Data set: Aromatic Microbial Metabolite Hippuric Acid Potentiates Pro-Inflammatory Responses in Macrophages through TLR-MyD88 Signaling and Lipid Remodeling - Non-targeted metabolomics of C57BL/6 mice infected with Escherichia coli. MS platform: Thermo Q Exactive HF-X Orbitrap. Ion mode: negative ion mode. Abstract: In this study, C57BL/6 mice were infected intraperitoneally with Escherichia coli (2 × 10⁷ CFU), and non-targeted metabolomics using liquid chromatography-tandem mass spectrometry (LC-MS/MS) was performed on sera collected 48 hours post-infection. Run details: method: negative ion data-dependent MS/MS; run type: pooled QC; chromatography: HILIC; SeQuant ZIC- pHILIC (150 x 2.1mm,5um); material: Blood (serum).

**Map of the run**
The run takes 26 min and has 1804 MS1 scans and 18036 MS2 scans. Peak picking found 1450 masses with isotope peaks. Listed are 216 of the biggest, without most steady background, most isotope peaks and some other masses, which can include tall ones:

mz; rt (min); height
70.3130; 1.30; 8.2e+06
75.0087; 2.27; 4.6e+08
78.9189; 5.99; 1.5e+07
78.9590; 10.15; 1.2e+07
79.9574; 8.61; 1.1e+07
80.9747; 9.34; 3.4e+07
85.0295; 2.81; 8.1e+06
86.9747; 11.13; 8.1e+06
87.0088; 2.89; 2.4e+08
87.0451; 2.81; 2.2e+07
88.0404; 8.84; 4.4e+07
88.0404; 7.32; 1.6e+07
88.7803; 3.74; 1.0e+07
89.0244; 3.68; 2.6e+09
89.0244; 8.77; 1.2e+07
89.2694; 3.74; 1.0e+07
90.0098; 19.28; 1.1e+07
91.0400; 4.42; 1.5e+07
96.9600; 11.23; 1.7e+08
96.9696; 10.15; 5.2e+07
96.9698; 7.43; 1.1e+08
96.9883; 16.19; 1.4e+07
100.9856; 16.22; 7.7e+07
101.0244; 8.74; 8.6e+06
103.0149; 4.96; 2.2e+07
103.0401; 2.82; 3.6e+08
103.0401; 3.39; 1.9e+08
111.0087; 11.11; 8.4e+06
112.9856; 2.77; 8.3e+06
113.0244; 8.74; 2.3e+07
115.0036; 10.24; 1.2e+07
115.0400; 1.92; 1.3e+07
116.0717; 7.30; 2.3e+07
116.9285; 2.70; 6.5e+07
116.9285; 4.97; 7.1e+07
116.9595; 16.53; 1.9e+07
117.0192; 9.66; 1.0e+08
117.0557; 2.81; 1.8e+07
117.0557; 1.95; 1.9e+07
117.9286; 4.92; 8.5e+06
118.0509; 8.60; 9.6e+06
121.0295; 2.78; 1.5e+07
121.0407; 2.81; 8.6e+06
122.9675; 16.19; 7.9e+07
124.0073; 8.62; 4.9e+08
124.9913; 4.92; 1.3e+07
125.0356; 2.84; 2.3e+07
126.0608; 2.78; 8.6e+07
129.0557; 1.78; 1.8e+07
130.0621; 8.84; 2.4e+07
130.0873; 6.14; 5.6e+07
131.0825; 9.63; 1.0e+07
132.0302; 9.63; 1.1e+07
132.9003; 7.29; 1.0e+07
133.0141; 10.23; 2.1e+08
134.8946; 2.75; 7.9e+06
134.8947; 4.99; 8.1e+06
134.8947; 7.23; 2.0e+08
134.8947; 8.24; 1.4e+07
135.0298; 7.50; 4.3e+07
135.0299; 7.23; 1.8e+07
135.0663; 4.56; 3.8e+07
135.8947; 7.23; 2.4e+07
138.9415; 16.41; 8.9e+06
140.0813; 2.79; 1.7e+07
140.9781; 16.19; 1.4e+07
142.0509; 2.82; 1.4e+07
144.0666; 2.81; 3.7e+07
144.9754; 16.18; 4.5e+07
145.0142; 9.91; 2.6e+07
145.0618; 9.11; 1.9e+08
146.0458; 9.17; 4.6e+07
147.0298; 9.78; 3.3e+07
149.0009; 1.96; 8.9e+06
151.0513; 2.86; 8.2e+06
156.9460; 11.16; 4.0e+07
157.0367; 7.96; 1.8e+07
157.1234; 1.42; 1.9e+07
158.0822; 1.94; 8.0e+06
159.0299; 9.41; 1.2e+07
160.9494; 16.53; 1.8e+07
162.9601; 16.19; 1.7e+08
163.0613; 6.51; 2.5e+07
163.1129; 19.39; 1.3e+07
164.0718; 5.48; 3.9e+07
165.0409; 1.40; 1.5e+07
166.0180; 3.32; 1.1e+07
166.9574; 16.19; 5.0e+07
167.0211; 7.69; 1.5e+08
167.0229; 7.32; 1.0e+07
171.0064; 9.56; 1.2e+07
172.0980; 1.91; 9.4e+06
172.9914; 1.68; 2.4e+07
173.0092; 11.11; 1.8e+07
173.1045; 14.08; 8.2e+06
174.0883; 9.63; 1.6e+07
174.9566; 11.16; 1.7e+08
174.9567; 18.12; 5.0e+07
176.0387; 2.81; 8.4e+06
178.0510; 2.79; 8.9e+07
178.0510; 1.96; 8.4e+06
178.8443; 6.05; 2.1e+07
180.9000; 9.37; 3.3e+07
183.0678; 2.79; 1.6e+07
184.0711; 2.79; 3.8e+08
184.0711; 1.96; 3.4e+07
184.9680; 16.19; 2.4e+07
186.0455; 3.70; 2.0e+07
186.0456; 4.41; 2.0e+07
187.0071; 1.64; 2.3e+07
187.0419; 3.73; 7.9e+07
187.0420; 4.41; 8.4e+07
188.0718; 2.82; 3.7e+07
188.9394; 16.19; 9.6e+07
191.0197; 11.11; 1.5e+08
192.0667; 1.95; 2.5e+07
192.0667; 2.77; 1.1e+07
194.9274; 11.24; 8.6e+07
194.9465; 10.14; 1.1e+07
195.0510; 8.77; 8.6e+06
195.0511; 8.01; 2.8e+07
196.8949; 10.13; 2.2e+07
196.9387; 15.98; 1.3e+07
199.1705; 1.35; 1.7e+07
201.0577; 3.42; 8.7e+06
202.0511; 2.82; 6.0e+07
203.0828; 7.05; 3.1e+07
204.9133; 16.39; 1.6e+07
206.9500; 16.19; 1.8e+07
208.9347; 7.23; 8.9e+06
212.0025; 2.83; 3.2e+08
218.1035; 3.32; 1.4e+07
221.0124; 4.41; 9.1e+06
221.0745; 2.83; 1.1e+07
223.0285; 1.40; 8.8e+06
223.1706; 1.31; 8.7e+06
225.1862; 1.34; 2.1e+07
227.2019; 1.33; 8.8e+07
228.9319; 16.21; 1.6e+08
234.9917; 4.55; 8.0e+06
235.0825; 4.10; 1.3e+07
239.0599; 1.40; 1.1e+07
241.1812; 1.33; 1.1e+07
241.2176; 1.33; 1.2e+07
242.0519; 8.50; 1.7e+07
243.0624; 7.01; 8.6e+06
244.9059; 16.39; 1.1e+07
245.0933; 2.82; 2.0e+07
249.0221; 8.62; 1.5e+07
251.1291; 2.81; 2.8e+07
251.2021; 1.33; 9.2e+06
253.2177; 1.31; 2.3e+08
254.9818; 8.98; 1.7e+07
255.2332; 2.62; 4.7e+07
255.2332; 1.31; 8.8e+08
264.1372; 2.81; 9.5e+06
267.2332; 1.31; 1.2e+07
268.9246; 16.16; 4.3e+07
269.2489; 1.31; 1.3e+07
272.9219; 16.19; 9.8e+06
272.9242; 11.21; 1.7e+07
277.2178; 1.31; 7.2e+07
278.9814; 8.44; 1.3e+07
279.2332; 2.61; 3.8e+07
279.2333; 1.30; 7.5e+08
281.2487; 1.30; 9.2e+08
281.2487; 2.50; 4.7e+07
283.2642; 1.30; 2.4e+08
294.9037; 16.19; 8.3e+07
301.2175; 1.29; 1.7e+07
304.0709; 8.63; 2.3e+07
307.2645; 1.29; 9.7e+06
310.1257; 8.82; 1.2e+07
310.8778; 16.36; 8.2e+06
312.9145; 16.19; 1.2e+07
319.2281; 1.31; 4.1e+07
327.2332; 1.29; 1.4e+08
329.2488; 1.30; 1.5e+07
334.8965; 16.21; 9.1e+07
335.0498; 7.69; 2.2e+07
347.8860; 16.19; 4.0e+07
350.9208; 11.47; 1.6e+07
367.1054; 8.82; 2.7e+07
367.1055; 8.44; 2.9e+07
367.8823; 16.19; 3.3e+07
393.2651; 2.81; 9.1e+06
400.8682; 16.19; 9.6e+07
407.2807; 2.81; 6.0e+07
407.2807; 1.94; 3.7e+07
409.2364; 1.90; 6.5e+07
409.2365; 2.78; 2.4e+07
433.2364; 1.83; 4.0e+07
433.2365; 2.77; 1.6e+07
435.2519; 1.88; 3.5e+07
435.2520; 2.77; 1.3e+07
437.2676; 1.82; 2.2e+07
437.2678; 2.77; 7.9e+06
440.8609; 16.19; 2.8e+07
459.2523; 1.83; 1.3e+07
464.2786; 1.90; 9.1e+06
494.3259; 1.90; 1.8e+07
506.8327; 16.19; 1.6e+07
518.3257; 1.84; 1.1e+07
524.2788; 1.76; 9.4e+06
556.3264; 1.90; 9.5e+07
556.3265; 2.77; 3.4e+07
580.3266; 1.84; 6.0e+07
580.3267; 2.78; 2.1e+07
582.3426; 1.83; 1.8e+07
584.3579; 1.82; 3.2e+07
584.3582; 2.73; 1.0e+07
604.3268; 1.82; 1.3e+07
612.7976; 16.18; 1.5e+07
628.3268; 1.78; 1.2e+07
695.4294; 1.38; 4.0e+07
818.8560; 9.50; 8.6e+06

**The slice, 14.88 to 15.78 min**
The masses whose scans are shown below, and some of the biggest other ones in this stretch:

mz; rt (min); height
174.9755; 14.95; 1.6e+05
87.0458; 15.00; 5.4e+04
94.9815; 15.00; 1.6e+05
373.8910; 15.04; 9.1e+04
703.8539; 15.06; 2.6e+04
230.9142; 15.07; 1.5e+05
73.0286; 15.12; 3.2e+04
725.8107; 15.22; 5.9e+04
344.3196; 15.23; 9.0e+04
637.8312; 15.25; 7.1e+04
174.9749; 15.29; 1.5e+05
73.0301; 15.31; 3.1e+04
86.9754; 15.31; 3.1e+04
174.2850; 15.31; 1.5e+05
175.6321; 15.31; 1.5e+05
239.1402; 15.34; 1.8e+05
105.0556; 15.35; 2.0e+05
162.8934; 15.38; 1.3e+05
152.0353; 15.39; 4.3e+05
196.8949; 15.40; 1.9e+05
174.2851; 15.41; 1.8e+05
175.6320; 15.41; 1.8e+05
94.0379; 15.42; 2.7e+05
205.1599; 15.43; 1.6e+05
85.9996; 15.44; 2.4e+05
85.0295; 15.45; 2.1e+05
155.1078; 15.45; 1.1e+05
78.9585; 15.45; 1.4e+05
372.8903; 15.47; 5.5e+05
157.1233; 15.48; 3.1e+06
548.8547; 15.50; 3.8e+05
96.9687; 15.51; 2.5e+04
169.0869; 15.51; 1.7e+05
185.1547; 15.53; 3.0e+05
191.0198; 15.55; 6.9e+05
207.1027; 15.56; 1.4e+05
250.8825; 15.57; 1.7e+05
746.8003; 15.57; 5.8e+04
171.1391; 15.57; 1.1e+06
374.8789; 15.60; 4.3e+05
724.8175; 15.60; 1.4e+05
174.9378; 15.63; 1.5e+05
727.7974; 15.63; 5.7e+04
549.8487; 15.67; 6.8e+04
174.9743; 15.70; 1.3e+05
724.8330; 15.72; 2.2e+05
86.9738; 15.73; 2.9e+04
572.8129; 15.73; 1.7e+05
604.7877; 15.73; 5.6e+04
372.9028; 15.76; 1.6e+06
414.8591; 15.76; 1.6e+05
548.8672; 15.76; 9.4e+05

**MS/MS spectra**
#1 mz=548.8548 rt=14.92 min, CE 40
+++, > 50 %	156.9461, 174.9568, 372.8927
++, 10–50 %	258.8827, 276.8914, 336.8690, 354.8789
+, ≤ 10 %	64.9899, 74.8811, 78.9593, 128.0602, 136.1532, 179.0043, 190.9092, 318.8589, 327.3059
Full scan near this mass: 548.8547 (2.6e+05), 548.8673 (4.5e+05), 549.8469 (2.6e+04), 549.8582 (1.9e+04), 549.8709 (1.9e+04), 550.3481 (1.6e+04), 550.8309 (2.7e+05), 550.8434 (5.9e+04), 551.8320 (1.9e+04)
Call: Reads as inorganic or metal-containing ion. Confidence 0.80. The spectrum may be mixed.

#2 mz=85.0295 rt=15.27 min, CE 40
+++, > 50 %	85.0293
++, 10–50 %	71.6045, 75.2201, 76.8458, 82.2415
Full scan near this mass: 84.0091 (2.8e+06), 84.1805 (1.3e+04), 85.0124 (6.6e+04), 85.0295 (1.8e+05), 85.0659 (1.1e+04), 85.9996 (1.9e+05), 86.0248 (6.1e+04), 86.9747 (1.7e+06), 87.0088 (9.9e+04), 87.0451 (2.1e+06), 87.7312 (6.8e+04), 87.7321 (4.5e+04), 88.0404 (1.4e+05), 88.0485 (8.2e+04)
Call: The ion is C4H5O2-. Possibly formed in the source.

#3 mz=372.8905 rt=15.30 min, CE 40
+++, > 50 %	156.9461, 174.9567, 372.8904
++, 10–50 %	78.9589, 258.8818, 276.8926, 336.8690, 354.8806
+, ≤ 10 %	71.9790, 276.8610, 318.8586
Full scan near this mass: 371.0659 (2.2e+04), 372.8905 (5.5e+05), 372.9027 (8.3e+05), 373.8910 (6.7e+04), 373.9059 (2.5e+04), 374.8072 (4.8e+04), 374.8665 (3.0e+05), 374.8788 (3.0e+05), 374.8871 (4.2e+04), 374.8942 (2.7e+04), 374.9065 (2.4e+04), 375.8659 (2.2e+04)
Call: Reads as inorganic or metal-containing ion. Confidence 0.80. The spectrum may be mixed.

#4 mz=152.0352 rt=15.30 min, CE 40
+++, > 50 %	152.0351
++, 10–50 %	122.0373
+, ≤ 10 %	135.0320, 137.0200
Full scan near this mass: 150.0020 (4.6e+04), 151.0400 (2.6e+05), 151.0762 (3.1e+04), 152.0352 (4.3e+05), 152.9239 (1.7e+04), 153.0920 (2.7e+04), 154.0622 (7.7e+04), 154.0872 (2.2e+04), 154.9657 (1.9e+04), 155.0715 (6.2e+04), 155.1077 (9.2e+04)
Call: C7H6NO3-; most likely C7H7NO3 as [M-H]-. No structure assigned.

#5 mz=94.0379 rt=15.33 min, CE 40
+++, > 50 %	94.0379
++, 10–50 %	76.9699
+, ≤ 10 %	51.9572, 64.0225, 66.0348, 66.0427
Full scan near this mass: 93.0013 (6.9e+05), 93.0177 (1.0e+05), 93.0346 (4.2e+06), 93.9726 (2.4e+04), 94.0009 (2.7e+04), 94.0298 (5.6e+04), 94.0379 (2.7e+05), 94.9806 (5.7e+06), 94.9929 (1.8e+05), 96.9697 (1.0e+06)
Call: Mass differences fit CO to 66.0427. Formula: undetermined. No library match.

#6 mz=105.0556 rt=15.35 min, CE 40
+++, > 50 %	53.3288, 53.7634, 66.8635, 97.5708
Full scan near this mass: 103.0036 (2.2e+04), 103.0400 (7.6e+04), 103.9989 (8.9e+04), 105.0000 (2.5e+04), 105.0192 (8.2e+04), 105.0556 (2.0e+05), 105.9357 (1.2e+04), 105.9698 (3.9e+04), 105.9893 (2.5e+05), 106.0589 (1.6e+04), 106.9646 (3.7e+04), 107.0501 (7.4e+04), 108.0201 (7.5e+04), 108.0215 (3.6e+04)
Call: Best ion formula, uncertain: C4H9O3-. Another ion of the same compound would help confirm this. Some main peaks are unassigned, so the spectrum may be mixed.

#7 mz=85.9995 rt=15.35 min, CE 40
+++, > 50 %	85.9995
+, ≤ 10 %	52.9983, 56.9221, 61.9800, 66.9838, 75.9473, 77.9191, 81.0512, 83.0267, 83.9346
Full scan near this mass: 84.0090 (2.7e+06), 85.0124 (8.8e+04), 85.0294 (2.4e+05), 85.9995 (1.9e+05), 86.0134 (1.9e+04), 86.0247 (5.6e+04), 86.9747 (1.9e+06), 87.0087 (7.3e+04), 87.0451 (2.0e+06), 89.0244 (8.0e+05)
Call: Reads as inorganic or metal-containing ion. Confidence 0.65.

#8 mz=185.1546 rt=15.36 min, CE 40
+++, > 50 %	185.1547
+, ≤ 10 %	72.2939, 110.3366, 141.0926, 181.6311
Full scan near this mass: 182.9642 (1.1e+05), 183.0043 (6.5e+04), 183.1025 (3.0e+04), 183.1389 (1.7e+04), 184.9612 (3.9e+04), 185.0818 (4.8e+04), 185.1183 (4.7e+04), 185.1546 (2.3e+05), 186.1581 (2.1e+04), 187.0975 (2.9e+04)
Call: The ion is C11H21O2-. This scan alone may not settle the call.

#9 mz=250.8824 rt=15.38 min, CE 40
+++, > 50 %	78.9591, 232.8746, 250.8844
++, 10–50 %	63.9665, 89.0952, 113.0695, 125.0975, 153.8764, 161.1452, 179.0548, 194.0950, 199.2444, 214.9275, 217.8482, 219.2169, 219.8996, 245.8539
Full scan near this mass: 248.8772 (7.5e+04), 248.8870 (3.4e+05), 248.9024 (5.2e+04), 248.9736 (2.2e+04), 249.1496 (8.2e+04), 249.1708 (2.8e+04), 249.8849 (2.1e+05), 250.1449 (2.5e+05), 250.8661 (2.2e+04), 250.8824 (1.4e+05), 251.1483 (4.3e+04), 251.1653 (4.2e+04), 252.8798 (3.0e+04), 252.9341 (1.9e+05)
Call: Reads as inorganic or metal-containing ion. Confidence 0.80.

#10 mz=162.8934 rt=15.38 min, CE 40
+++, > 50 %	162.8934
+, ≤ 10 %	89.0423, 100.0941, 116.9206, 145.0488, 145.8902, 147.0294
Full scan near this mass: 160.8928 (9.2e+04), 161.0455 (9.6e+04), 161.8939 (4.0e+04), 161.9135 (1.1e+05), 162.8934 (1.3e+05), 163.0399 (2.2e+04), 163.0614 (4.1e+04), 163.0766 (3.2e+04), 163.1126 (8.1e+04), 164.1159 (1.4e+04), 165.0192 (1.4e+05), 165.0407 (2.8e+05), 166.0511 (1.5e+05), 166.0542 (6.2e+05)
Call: Reads as inorganic or metal-containing ion. This scan alone may not settle the call. Confidence 0.78. The spectrum may be mixed.

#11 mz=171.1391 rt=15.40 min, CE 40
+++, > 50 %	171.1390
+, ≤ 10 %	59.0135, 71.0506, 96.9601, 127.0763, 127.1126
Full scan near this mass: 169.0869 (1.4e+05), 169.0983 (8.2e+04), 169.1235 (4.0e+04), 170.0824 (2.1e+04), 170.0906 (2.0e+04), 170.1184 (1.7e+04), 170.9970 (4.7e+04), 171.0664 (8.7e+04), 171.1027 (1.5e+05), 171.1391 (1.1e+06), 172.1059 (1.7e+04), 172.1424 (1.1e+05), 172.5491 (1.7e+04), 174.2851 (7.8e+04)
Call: C10H19O2-; most likely C10H20O2 as [M-H]-. No structure assigned. Confidence 0.98.
Peak formulas, by exact mass: 171.1390 = C10H19O2- precursor; 127.1126 = C8H15O- loss of C2H4O; 127.0763 = C7H11O2- loss of C3H8; 71.0506 = C4H7O-; 59.0135 = C2H3O2-

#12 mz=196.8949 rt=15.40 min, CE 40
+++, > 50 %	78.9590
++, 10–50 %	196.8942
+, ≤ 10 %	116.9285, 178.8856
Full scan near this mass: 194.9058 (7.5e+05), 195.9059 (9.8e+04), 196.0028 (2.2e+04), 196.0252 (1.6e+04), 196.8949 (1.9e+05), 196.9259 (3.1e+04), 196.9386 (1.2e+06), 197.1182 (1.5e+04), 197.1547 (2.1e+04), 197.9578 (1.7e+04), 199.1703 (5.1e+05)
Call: Reads as inorganic or metal-containing ion. Confidence 0.80. The spectrum may be mixed.

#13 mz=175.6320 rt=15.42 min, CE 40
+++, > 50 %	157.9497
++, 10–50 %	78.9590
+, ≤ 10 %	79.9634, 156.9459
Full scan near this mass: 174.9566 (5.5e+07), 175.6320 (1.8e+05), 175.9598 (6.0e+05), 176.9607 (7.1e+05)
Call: Reads as inorganic or metal-containing ion. Confidence 0.80. The spectrum may be mixed.

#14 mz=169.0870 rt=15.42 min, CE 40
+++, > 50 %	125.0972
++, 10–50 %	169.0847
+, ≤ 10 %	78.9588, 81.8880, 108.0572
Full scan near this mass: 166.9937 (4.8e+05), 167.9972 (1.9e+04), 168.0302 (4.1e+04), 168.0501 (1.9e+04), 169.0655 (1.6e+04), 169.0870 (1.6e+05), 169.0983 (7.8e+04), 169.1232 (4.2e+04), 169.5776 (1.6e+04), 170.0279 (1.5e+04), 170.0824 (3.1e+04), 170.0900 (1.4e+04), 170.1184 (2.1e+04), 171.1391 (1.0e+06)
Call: C9H13O3-; most likely C9H14O3 as [M-H]-. No structure assigned. Confidence 0.91.
Peak formulas, by exact mass: 125.0972 = C8H13O- loss of CO2

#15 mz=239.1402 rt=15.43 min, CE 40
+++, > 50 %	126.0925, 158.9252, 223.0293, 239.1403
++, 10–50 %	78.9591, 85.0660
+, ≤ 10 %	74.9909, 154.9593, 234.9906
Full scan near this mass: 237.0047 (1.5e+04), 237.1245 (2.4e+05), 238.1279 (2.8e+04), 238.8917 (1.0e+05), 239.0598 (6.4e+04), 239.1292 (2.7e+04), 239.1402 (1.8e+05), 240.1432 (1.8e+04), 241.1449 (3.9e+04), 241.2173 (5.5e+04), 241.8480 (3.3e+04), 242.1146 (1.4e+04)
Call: Best ion formula, uncertain: C12H19N2O3-. The spectrum may be mixed.

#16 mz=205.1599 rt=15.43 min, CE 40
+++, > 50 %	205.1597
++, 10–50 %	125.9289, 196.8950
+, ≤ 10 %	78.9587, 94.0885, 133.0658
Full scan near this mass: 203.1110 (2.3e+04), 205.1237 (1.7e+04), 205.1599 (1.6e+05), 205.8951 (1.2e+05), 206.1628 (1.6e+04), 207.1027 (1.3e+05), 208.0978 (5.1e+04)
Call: C14H21O-; most likely C14H22O as [M-H]-. No structure assigned.

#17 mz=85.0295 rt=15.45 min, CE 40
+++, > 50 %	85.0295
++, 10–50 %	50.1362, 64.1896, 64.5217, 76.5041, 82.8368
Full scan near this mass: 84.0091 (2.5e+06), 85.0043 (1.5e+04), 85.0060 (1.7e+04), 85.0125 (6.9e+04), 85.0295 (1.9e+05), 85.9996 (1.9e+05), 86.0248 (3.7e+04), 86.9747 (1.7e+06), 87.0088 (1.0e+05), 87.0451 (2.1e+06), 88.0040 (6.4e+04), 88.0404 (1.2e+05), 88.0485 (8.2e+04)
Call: The ion is C4H5O2-. Possibly formed in the source. Some main peaks are unassigned, so the spectrum may be mixed.

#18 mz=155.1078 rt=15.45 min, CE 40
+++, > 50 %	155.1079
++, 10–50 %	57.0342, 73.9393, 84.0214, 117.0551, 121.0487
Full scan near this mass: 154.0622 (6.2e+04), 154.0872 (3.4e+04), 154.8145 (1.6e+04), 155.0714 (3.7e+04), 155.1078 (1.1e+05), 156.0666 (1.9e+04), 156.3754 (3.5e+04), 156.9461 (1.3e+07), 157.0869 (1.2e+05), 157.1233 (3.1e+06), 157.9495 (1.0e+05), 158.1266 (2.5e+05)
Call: C9H15O2-; most likely C9H16O2 as [M-H]-. No structure assigned. Confidence 0.83.
Peak formulas, by exact mass: 155.1079 = C9H15O2- precursor; 57.0342 = C3H5O- loss of C6H10O
Structure candidates for C9H16O2 [M-H]-, most likely first: 0.19 2,4-Nonanedione, CCCCCC(=O)CC(C)=O; 0.81 not listed

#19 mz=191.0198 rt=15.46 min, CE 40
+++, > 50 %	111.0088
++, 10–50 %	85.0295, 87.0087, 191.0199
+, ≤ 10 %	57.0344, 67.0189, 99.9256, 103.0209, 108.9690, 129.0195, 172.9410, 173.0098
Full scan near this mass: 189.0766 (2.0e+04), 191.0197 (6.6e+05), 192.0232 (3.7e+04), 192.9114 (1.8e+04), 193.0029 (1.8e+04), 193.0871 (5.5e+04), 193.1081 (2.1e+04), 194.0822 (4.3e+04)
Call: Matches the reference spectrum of Citric acid. Formula C6H8O7, ion [M-H]-, structure O=C(O)CC(O)(CC(=O)O)C(=O)O. No standard was run, so an isomer is possible.
Peak formulas, by exact mass: 191.0199 = C6H7O7- precursor; 173.0098 = C6H5O6- loss of H2O; 129.0195 = C5H5O4- loss of CH2O3; 111.0088 = C5H3O3- loss of CH4O4; 87.0087 = C3H3O3-; 85.0295 = C4H5O2-; 57.0344 = C3H5O-

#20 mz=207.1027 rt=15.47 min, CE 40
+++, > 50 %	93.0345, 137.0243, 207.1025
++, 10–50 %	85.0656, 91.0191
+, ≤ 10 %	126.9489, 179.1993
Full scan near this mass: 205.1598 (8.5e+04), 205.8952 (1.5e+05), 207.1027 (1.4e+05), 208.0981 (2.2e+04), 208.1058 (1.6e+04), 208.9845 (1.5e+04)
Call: C12H15O3-; most likely C12H16O3 as [M-H]-. No structure assigned. Confidence 0.99. Likely class: Benzene and substituted derivatives.
Peak formulas, by exact mass: 207.1025 = C12H15O3- precursor; 137.0243 = C7H5O3- loss of C5H10; 93.0345 = C6H5O-; 85.0656 = C5H9O-
Structure candidates for C12H16O3 [M-H]-, most likely first: 0.32 Isoamyl salicylate, CC(C)CCOC(=O)c1ccccc1O; 0.21 Amyl salicylate, CCCCCOC(=O)c1ccccc1O; 0.04 2-methylbutyl 2-hydroxybenzoate, CCC(C)COC(=O)c1ccccc1O; 0.43 not listed

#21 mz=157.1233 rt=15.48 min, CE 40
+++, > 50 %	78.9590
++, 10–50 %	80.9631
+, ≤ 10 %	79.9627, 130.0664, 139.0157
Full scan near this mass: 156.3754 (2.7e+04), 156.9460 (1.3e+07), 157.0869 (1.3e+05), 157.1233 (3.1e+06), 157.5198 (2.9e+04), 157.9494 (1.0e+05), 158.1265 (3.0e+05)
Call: Best ion formula, uncertain: C9H17O2-. Some main peaks are unassigned, so the spectrum may be mixed. The spectrum may be mixed.

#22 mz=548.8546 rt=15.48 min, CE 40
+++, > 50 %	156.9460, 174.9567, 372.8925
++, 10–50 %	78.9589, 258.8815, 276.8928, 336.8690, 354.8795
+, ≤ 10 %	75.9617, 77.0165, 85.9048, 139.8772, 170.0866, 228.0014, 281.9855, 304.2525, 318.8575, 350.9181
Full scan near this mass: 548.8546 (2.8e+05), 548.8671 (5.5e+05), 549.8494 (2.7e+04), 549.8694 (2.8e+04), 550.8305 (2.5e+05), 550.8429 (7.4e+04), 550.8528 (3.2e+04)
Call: Reads as inorganic or metal-containing ion. Confidence 0.80. The spectrum may be mixed.

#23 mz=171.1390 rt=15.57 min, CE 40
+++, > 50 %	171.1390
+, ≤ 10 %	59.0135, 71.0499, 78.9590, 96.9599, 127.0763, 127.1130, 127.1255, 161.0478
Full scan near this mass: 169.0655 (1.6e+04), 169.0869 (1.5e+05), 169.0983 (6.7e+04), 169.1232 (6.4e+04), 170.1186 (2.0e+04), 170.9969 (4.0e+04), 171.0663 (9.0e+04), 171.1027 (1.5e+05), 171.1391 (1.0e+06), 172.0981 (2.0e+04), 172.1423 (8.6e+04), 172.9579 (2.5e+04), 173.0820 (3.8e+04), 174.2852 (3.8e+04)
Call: C10H19O2-; most likely C10H20O2 as [M-H]-. No structure assigned. Confidence 0.97.
Peak formulas, by exact mass: 171.1390 = C10H19O2- precursor; 127.1130 = C8H15O- loss of C2H4O; 127.0763 = C7H11O2- loss of C3H8; 71.0499 = C4H7O-; 59.0135 = C2H3O2-

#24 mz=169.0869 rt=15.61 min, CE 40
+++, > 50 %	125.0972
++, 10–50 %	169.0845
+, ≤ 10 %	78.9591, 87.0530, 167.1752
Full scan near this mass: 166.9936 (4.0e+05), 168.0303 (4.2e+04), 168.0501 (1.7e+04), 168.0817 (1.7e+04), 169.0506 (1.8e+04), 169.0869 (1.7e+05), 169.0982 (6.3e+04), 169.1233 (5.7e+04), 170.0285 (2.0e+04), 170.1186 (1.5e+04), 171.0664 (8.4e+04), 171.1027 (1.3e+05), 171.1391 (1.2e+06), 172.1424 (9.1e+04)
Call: C9H13O3-; most likely C9H14O3 as [M-H]-. No structure assigned. Confidence 0.91.
Peak formulas, by exact mass: 125.0972 = C8H13O- loss of CO2

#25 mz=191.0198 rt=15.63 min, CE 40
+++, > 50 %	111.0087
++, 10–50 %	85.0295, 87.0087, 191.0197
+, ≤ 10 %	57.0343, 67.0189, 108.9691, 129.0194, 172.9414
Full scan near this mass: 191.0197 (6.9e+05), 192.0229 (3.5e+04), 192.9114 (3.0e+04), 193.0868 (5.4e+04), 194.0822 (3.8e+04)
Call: C6H8O7, seen as [M-H]-. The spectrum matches Citric acid, O=C(O)CC(O)(CC(=O)O)C(=O)O (MSI level 2).
Peak formulas, by exact mass: 191.0197 = C6H7O7- precursor; 129.0194 = C5H5O4- loss of CH2O3; 111.0087 = C5H3O3- loss of CH4O4; 87.0087 = C3H3O3-; 85.0295 = C4H5O2-; 67.0189 = C4H3O-; 57.0343 = C3H5O-

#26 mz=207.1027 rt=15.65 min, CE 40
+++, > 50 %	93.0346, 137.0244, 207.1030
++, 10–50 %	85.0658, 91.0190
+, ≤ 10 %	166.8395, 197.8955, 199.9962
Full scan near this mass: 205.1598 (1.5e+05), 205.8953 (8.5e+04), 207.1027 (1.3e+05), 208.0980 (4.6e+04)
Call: C12H15O3-; most likely C12H16O3 as [M-H]-. No structure assigned. Confidence 0.99. Likely class: Benzene and substituted derivatives.
Peak formulas, by exact mass: 207.1030 = C12H15O3- precursor; 137.0244 = C7H5O3- loss of C5H10; 93.0346 = C6H5O-; 85.0658 = C5H9O-
Structure candidates for C12H16O3 [M-H]-, most likely first: 0.32 Isoamyl salicylate, CC(C)CCOC(=O)c1ccccc1O; 0.21 Amyl salicylate, CCCCCOC(=O)c1ccccc1O; 0.04 2-methylbutyl 2-hydroxybenzoate, CCC(C)COC(=O)c1ccccc1O; 0.43 not listed

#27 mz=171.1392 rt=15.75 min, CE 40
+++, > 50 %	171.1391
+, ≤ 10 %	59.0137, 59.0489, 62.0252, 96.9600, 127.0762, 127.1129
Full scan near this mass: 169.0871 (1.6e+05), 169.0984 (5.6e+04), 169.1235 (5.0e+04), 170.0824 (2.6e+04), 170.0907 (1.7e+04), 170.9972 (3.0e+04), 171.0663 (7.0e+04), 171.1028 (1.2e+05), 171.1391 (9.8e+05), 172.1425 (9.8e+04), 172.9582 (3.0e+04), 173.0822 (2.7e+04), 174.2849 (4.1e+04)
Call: C10H19O2-; most likely C10H20O2 as [M-H]-. No structure assigned. Confidence 0.97.
Peak formulas, by exact mass: 171.1391 = C10H19O2- precursor; 127.1129 = C8H15O- loss of C2H4O; 127.0762 = C7H11O2- loss of C3H8; 59.0137 = C2H3O2-

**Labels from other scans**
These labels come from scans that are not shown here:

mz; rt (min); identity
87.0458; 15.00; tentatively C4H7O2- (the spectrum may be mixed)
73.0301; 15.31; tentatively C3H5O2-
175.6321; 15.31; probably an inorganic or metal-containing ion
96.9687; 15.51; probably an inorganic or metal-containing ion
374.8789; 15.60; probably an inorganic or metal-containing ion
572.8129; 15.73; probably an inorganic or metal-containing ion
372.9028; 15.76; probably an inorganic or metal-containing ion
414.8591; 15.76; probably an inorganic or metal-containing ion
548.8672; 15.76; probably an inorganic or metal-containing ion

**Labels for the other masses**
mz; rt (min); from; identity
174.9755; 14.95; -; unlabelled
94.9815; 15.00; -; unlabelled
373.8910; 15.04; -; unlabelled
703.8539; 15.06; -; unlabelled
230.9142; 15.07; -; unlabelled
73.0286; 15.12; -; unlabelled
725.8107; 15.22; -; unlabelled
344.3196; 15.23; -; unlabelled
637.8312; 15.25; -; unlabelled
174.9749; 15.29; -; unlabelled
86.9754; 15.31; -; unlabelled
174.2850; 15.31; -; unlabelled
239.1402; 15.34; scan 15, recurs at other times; tentatively C12H19N2O3- (the spectrum may be mixed) (perhaps background, or a peak's tail)
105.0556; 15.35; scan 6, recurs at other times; tentatively C4H9O3- (the spectrum may be mixed) (perhaps background, or a peak's tail)
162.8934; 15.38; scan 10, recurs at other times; probably an inorganic or metal-containing ion (perhaps background, or a peak's tail)
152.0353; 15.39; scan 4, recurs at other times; probably C7H7NO3 [M-H]- (perhaps background, or a peak's tail)
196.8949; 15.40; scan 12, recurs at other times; probably an inorganic or metal-containing ion (perhaps background, or a peak's tail)
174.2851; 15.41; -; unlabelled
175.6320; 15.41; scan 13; probably an inorganic or metal-containing ion
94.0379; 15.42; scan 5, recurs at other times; unlabelled (perhaps background, or a peak's tail)
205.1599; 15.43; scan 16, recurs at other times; probably C14H22O [M-H]- (perhaps background, or a peak's tail)
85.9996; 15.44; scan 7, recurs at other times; probably an inorganic or metal-containing ion (perhaps background, or a peak's tail)
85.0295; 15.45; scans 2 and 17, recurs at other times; probably C4H5O2- (perhaps background, or a peak's tail)
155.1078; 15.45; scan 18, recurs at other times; probably C9H16O2 [M-H]- (perhaps background, or a peak's tail)
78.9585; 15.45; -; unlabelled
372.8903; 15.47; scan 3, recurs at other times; probably an inorganic or metal-containing ion (perhaps background, or a peak's tail)
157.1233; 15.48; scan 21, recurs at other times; tentatively C9H17O2- (the spectrum may be mixed) (perhaps background, or a peak's tail)
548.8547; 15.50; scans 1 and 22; probably an inorganic or metal-containing ion
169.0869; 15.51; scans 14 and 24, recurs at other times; probably C9H14O3 [M-H]- (perhaps background, or a peak's tail)
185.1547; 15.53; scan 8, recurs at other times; probably C11H21O2- (perhaps background, or a peak's tail)
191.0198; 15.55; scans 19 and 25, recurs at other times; putatively Citric acid, C6H8O7 [M-H]- (perhaps background, or a peak's tail)
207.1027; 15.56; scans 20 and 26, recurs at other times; probably C12H16O3 [M-H]- (perhaps background, or a peak's tail)
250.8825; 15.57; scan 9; probably an inorganic or metal-containing ion
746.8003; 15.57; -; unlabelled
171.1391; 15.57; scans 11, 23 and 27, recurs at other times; probably C10H20O2 [M-H]- (perhaps background, or a peak's tail)
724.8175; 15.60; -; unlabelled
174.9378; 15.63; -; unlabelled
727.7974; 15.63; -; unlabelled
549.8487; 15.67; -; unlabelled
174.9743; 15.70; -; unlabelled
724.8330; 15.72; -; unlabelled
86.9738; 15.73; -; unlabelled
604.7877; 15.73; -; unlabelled